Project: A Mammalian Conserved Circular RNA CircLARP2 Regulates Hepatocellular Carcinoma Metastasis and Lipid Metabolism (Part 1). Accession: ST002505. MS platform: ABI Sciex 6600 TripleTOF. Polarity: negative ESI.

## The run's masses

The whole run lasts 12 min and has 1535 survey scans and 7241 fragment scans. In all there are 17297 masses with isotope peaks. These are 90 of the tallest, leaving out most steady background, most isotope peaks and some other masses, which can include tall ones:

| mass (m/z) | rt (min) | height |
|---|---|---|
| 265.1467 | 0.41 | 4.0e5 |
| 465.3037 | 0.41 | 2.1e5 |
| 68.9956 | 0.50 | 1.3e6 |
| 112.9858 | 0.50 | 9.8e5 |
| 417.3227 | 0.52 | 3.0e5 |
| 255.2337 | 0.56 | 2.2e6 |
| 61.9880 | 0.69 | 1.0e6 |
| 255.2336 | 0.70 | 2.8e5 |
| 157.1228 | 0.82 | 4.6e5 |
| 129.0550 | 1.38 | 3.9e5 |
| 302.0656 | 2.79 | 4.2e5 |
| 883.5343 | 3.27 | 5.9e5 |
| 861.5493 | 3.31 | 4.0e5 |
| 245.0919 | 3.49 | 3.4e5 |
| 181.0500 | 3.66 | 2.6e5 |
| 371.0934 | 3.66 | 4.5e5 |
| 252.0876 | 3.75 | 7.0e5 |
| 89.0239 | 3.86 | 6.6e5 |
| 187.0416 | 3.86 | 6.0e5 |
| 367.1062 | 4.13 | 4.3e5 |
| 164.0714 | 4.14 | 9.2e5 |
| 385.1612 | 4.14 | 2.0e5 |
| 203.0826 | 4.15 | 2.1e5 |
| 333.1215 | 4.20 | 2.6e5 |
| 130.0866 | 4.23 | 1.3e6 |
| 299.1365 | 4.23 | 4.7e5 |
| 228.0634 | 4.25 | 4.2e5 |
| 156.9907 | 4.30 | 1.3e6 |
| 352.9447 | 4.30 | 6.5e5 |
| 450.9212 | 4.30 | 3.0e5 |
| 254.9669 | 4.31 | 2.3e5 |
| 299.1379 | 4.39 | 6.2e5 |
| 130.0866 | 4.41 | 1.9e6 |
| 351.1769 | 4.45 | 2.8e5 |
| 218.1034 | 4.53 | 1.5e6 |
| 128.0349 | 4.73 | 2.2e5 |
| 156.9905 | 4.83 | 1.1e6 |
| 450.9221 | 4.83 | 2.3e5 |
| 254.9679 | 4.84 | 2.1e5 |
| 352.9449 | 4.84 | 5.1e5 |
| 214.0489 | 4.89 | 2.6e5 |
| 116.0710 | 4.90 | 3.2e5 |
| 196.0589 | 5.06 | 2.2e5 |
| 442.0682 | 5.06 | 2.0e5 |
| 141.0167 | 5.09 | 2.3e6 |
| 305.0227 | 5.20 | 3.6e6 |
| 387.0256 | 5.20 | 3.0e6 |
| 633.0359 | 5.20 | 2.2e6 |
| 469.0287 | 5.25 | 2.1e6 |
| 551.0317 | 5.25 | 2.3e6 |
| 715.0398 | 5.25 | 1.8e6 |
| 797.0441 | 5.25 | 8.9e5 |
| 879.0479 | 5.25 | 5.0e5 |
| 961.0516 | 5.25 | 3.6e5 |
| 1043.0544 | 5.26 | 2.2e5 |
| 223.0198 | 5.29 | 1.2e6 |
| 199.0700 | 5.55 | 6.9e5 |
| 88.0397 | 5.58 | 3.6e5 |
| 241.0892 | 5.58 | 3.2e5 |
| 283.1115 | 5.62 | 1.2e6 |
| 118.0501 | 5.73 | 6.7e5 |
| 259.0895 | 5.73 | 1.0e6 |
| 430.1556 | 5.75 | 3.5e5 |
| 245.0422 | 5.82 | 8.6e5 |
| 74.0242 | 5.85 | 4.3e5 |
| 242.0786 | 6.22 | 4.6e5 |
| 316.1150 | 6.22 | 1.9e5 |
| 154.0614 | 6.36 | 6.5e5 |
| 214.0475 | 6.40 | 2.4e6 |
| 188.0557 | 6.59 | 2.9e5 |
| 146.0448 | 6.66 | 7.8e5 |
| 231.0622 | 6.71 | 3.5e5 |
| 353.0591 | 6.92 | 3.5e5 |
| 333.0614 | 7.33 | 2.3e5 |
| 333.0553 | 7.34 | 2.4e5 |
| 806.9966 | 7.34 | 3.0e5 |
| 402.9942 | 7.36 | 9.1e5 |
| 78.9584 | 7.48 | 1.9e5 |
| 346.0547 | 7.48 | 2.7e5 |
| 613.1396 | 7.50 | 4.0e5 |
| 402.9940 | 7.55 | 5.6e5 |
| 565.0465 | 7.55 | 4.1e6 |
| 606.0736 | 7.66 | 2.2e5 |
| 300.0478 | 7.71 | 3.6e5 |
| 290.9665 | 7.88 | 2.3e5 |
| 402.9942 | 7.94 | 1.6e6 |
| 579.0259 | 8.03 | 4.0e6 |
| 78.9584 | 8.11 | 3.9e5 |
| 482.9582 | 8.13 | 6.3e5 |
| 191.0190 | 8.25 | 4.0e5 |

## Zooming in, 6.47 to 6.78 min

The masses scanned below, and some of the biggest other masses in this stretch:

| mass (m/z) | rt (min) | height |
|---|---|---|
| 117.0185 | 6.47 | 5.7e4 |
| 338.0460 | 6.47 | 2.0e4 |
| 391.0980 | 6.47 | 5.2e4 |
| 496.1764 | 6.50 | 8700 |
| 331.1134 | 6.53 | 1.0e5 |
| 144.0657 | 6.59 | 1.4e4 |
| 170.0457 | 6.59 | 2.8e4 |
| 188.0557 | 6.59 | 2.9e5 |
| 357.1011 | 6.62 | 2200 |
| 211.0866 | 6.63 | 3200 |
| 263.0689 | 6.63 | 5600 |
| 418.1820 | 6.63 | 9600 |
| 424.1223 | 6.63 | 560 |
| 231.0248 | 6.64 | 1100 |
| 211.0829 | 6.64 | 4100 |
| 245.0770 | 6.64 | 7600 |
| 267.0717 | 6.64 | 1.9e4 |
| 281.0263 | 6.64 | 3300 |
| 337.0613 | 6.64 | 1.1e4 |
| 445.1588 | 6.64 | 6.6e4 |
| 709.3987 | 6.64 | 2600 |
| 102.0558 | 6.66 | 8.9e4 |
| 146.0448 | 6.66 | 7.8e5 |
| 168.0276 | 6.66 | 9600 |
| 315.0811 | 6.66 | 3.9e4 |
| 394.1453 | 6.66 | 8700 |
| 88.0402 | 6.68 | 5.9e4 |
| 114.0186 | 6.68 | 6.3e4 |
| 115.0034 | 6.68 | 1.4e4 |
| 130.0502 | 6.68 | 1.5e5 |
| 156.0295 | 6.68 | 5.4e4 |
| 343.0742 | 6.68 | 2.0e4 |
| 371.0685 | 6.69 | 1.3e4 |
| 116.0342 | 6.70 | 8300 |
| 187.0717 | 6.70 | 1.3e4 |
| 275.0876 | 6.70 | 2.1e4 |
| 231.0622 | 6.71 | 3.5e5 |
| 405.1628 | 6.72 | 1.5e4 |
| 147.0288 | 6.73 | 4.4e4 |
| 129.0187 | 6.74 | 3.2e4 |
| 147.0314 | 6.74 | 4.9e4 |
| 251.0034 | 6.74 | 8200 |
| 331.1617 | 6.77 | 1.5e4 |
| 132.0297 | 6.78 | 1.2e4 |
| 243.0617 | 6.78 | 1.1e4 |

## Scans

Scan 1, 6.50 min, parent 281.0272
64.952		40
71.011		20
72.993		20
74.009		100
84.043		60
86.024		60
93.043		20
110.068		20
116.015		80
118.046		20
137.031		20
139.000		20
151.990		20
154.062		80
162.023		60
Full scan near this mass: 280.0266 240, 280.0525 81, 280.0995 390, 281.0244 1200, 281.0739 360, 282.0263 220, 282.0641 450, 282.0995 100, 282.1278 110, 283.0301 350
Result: Ion formula C8H13N2O5S2-; adduct and structure open. Estimated probability 1.00.
Peak assignments: 64.952 HS2- | 72.993 C2HO3- | 86.024 C3H4NO2- | 139.000 C2H7N2OS2- | 162.023 C5H8NO3S-

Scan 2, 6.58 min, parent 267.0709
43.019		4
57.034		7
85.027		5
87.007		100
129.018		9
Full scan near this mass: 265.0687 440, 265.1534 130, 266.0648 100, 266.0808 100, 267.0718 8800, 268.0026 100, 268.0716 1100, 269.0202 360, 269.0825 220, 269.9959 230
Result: Best ion formula, uncertain: C9H15O9-. Another ion of the same compound would help confirm this. Some main peaks are unassigned, so the spectrum may be mixed.

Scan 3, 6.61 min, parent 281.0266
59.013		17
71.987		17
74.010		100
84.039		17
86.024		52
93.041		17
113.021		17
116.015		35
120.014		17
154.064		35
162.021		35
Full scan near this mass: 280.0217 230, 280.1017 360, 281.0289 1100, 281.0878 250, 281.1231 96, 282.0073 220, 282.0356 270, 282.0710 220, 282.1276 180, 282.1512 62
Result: Ion formula C8H13N2O5S2-; adduct and structure open. This scan alone may not settle the call. Some main peaks are unassigned, so the spectrum may be mixed.

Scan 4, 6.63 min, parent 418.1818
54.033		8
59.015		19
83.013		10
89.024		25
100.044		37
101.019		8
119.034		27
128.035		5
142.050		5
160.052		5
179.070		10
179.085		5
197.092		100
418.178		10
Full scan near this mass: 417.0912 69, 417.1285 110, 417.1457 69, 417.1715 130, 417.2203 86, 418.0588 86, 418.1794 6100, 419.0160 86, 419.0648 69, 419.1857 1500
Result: Likely formula C17H29N3O9 ([M-H]-, ion C17H28N3O9-). Estimated probability 0.80.
Peak assignments: 59.015 C2H3O2- | 83.013 C4H3O2- | 89.024 C3H5O3- | 119.034 C4H7O4- | 128.035 C5H6NO3- | 142.050 C6H8NO3- | 160.052 C8H6N3O- | 179.085 C14H11- | 197.092 C9H13N2O3- | 418.178 precursor
Ranked candidates for C17H29N3O9 [M-H]-: CC(=O)NC1C(OC(C)C(N)C(=O)N2CCCC2C(=O)O)OC(CO)C(O)C1O (in silico): 0.11 | CC(=O)NC1C(OC(C)C(NC(=O)C2CCCN2)C(=O)O)OC(CO)C(O)C1O (in silico): 0.07 | none of these: 0.82

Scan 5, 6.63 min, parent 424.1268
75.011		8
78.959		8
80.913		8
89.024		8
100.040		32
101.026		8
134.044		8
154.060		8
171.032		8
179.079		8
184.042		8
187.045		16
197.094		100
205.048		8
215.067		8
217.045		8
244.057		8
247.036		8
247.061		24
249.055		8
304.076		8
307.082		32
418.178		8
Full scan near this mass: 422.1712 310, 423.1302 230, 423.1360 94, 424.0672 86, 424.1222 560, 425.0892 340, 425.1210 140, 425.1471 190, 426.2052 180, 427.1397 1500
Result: By mass alone: 100.040 C4H6NO2-, 89.024 C3H5O3-.

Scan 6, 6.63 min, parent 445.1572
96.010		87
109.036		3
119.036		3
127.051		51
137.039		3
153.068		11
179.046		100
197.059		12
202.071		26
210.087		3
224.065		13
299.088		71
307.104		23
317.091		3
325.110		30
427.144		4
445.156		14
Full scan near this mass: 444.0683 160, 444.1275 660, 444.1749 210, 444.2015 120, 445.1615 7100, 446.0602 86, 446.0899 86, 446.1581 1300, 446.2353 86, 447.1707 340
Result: Likely metal adduct ion. Estimated probability 0.53.

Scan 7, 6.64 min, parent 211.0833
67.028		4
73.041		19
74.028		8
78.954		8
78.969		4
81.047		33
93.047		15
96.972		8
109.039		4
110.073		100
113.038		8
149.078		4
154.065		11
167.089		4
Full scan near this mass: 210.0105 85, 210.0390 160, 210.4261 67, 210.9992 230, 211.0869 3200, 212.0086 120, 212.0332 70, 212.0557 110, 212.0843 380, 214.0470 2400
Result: Tentatively Gly-his, NCC(=O)NC(Cc1cnc[nH]1)C(=O)O or a related isomer (C8H12N4O3, [M-H]-). Estimated probability 0.52.
Peak assignments: 73.041 C2H5N2O- | 81.047 C4H5N2- | 93.047 C5H5N2- | 110.073 C5H8N3-

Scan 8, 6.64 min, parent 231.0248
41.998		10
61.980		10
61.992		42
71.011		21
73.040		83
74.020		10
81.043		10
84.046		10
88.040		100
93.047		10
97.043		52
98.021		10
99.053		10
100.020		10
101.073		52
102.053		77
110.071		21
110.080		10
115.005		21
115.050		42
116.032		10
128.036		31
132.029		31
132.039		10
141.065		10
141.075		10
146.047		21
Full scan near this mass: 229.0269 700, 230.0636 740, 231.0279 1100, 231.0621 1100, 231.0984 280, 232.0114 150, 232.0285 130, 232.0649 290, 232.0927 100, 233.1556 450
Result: By mass alone: 88.040 C3H6NO2-, 73.040 C2H5N2O-.

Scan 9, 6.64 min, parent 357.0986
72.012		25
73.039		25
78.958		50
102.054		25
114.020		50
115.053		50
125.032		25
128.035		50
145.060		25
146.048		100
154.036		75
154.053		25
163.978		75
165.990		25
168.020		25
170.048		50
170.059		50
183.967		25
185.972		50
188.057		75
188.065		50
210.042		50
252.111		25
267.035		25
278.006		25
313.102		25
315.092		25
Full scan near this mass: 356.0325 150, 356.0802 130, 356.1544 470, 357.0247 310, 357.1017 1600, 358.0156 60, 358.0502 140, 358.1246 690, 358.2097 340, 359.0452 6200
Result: By mass alone: 128.035 C5H6NO3-, 114.020 C4H4NO3-.

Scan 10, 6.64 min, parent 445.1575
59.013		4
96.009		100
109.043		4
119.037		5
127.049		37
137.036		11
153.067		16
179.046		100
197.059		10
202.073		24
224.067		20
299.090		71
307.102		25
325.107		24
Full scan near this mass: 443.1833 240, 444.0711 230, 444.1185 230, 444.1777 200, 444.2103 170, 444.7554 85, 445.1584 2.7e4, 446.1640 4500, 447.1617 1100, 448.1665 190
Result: Likely metal adduct ion. Estimated probability 0.53.

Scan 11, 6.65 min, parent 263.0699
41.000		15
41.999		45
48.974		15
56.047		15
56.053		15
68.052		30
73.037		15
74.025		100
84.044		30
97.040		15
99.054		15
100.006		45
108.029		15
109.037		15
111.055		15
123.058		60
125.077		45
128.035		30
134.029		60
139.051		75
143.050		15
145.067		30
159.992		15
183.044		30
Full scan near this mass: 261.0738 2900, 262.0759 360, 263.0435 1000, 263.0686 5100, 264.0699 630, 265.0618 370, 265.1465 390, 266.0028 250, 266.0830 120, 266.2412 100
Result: Best ion formula, uncertain: C9H13N2O7-. What was isolated is the M+2 isotope of that ion.

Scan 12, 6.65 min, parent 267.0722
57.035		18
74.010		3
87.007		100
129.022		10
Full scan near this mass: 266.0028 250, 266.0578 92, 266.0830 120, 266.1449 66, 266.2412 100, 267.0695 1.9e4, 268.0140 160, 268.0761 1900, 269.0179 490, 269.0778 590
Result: Best ion formula, uncertain: C9H15O9-. Another ion of the same compound would help confirm this. Some main peaks are unassigned, so the spectrum may be mixed.

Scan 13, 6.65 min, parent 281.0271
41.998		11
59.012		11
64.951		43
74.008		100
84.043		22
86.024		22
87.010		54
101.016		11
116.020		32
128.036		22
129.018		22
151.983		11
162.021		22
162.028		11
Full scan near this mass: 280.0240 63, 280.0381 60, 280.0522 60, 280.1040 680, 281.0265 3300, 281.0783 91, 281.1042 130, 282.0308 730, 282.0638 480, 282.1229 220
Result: Tentatively n-monoacetylcystine, CC(=O)NC(CSSCC(N)C(=O)O)C(=O)O (C8H14N2O5S2, [M-H]-). This scan alone may not settle the call. Estimated probability 0.60.
Peak assignments: 41.998 CNO- | 74.008 C2H4NS- | 86.024 C3H4NO2- | 87.010 C3H3O3- | 128.036 C5H6NO3-
Ranked candidates for C8H14N2O5S2 [M-H]-: n-monoacetylcystine, CC(=O)NC(CSSCC(N)C(=O)O)C(=O)O: 0.60 | none of these: 0.40

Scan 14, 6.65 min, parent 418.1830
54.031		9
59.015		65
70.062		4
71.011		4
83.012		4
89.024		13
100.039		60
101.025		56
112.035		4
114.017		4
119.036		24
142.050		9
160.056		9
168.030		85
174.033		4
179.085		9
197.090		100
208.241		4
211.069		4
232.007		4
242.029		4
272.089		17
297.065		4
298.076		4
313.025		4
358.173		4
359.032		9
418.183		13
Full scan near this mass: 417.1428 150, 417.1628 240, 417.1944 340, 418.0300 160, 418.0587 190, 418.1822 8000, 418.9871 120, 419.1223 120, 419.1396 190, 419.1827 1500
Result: Likely formula C17H29N3O9 ([M-H]-, ion C17H28N3O9-). Estimated probability 0.79.
Peak assignments: 59.015 C2H3O2- | 89.024 C3H5O3- | 101.025 C4H5O3- | 119.036 C4H7O4- | 142.050 C6H8NO3- | 168.030 C7H6NO4- | 179.085 C14H11- | 242.029 C9H8NO7- | 272.089 C10H14N3O6- | 418.183 precursor
Ranked candidates for C17H29N3O9 [M-H]-: CC(=O)NC1C(OC(C)C(N)C(=O)N2CCCC2C(=O)O)OC(CO)C(O)C1O (in silico): 0.11 | CC(=O)NC1C(OC(C)C(NC(=O)C2CCCN2)C(=O)O)OC(CO)C(O)C1O (in silico): 0.07 | none of these: 0.82

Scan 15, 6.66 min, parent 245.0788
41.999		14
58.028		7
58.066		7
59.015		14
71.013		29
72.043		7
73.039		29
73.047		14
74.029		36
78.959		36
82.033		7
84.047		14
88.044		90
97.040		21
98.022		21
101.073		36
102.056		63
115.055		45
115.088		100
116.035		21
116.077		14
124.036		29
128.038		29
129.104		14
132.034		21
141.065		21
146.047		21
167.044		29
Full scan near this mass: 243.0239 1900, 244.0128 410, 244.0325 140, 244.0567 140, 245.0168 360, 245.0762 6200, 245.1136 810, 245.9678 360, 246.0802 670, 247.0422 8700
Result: Likely formula C9H14N2O6 ([M-H]-, ion C9H13N2O6-). Estimated probability 0.92. Class: Carboxylic acids and derivatives. This scan alone may not settle the call.
Peak assignments: 41.999 CNO- | 58.066 C3H8N- | 59.015 C2H3O2- | 71.013 C3H3O2- | 97.040 C4H5N2O- | 101.073 C4H9N2O- | 102.056 C4H8NO2- | 115.088 C5H11N2O- | 116.035 C4H6NO3- | 129.104 C6H13N2O- | 146.047 C5H8NO4- (C4H5NO2 lost)
Ranked candidates for C9H14N2O6 [M-H]-: 2-[(2-acetamidoacetyl)amino]pentanedioic acid, CC(=O)NCC(=O)NC(CCC(=O)O)C(=O)O: 0.39 | none of these: 0.61

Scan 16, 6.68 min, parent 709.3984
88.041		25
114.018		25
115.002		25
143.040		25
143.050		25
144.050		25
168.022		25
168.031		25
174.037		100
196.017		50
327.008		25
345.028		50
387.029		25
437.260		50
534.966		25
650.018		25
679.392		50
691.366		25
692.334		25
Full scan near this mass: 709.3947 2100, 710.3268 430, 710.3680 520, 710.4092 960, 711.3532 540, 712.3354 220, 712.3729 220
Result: By mass alone: 114.018 C4H4NO3-, 88.041 C3H6NO2-.

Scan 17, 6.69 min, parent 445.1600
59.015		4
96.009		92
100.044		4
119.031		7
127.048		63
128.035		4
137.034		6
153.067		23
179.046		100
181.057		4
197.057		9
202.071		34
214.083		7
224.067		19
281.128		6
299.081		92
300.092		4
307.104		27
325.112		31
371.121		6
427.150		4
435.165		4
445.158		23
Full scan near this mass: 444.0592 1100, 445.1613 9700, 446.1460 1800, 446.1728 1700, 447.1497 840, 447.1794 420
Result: Likely metal adduct ion. Estimated probability 0.53.

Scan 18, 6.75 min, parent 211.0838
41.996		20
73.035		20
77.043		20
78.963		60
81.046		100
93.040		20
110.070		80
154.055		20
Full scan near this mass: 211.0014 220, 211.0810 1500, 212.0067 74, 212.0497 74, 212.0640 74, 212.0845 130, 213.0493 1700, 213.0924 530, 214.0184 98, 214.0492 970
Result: Best ion formula, uncertain: C8H11N4O3-.

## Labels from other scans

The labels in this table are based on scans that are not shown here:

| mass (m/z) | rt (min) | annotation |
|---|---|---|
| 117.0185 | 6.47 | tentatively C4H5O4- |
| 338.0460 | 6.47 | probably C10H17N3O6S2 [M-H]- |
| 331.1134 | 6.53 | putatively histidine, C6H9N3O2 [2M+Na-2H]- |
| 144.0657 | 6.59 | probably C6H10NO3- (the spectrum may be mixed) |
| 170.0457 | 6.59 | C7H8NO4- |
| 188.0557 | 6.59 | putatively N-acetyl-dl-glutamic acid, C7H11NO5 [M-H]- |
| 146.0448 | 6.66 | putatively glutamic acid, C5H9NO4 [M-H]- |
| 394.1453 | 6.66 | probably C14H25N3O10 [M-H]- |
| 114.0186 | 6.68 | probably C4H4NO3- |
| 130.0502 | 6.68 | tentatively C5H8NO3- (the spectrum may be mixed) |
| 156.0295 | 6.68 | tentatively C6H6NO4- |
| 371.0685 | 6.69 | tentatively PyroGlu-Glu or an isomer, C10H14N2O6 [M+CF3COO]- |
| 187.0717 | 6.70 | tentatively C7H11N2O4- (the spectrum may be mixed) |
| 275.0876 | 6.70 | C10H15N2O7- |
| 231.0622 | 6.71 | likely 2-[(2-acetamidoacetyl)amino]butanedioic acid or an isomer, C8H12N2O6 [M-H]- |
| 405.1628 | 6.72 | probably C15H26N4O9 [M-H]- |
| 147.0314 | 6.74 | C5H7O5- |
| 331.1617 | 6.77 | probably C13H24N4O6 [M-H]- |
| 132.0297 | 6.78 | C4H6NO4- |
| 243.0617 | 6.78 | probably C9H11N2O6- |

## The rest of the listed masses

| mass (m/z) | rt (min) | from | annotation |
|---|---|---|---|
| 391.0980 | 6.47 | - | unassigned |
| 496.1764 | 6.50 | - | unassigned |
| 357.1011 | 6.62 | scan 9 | unassigned |
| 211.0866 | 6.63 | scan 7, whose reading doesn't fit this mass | unassigned |
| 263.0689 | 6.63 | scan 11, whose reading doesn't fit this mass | unassigned |
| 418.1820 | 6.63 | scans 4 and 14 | probably C17H29N3O9 [M-H]- |
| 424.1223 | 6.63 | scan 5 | unassigned |
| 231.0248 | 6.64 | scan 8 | unassigned |
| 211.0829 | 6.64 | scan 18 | tentatively C8H11N4O3- |
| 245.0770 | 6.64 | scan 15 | probably C9H14N2O6 [M-H]- |
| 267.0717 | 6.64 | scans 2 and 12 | tentatively C9H15O9- (the spectrum may be mixed) |
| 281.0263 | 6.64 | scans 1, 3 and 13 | tentatively n-monoacetylcystine, C8H14N2O5S2 [M-H]- |
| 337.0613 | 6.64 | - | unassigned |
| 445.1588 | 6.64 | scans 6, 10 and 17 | probably a metal adduct ion |
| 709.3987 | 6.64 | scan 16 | unassigned |
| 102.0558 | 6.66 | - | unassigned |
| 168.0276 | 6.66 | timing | probably [M+Na-2H]- of the molecule that gives 146.0448 (putatively glutamic acid) |
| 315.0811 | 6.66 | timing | probably [2M+Na-2H]- of the molecule that gives 146.0448 (putatively glutamic acid) |
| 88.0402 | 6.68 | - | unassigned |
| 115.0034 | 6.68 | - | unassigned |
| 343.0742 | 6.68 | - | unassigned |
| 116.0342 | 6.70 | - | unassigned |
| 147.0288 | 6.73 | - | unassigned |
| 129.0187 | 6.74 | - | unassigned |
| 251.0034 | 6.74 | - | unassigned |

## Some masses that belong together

- At 6.66 min, 3 masses probably come from one molecule, putatively glutamic acid (C5H9NO4): 146.0448 [M-H]-, 168.0276 [M+Na-2H]- and 315.0811 [2M+Na-2H]-.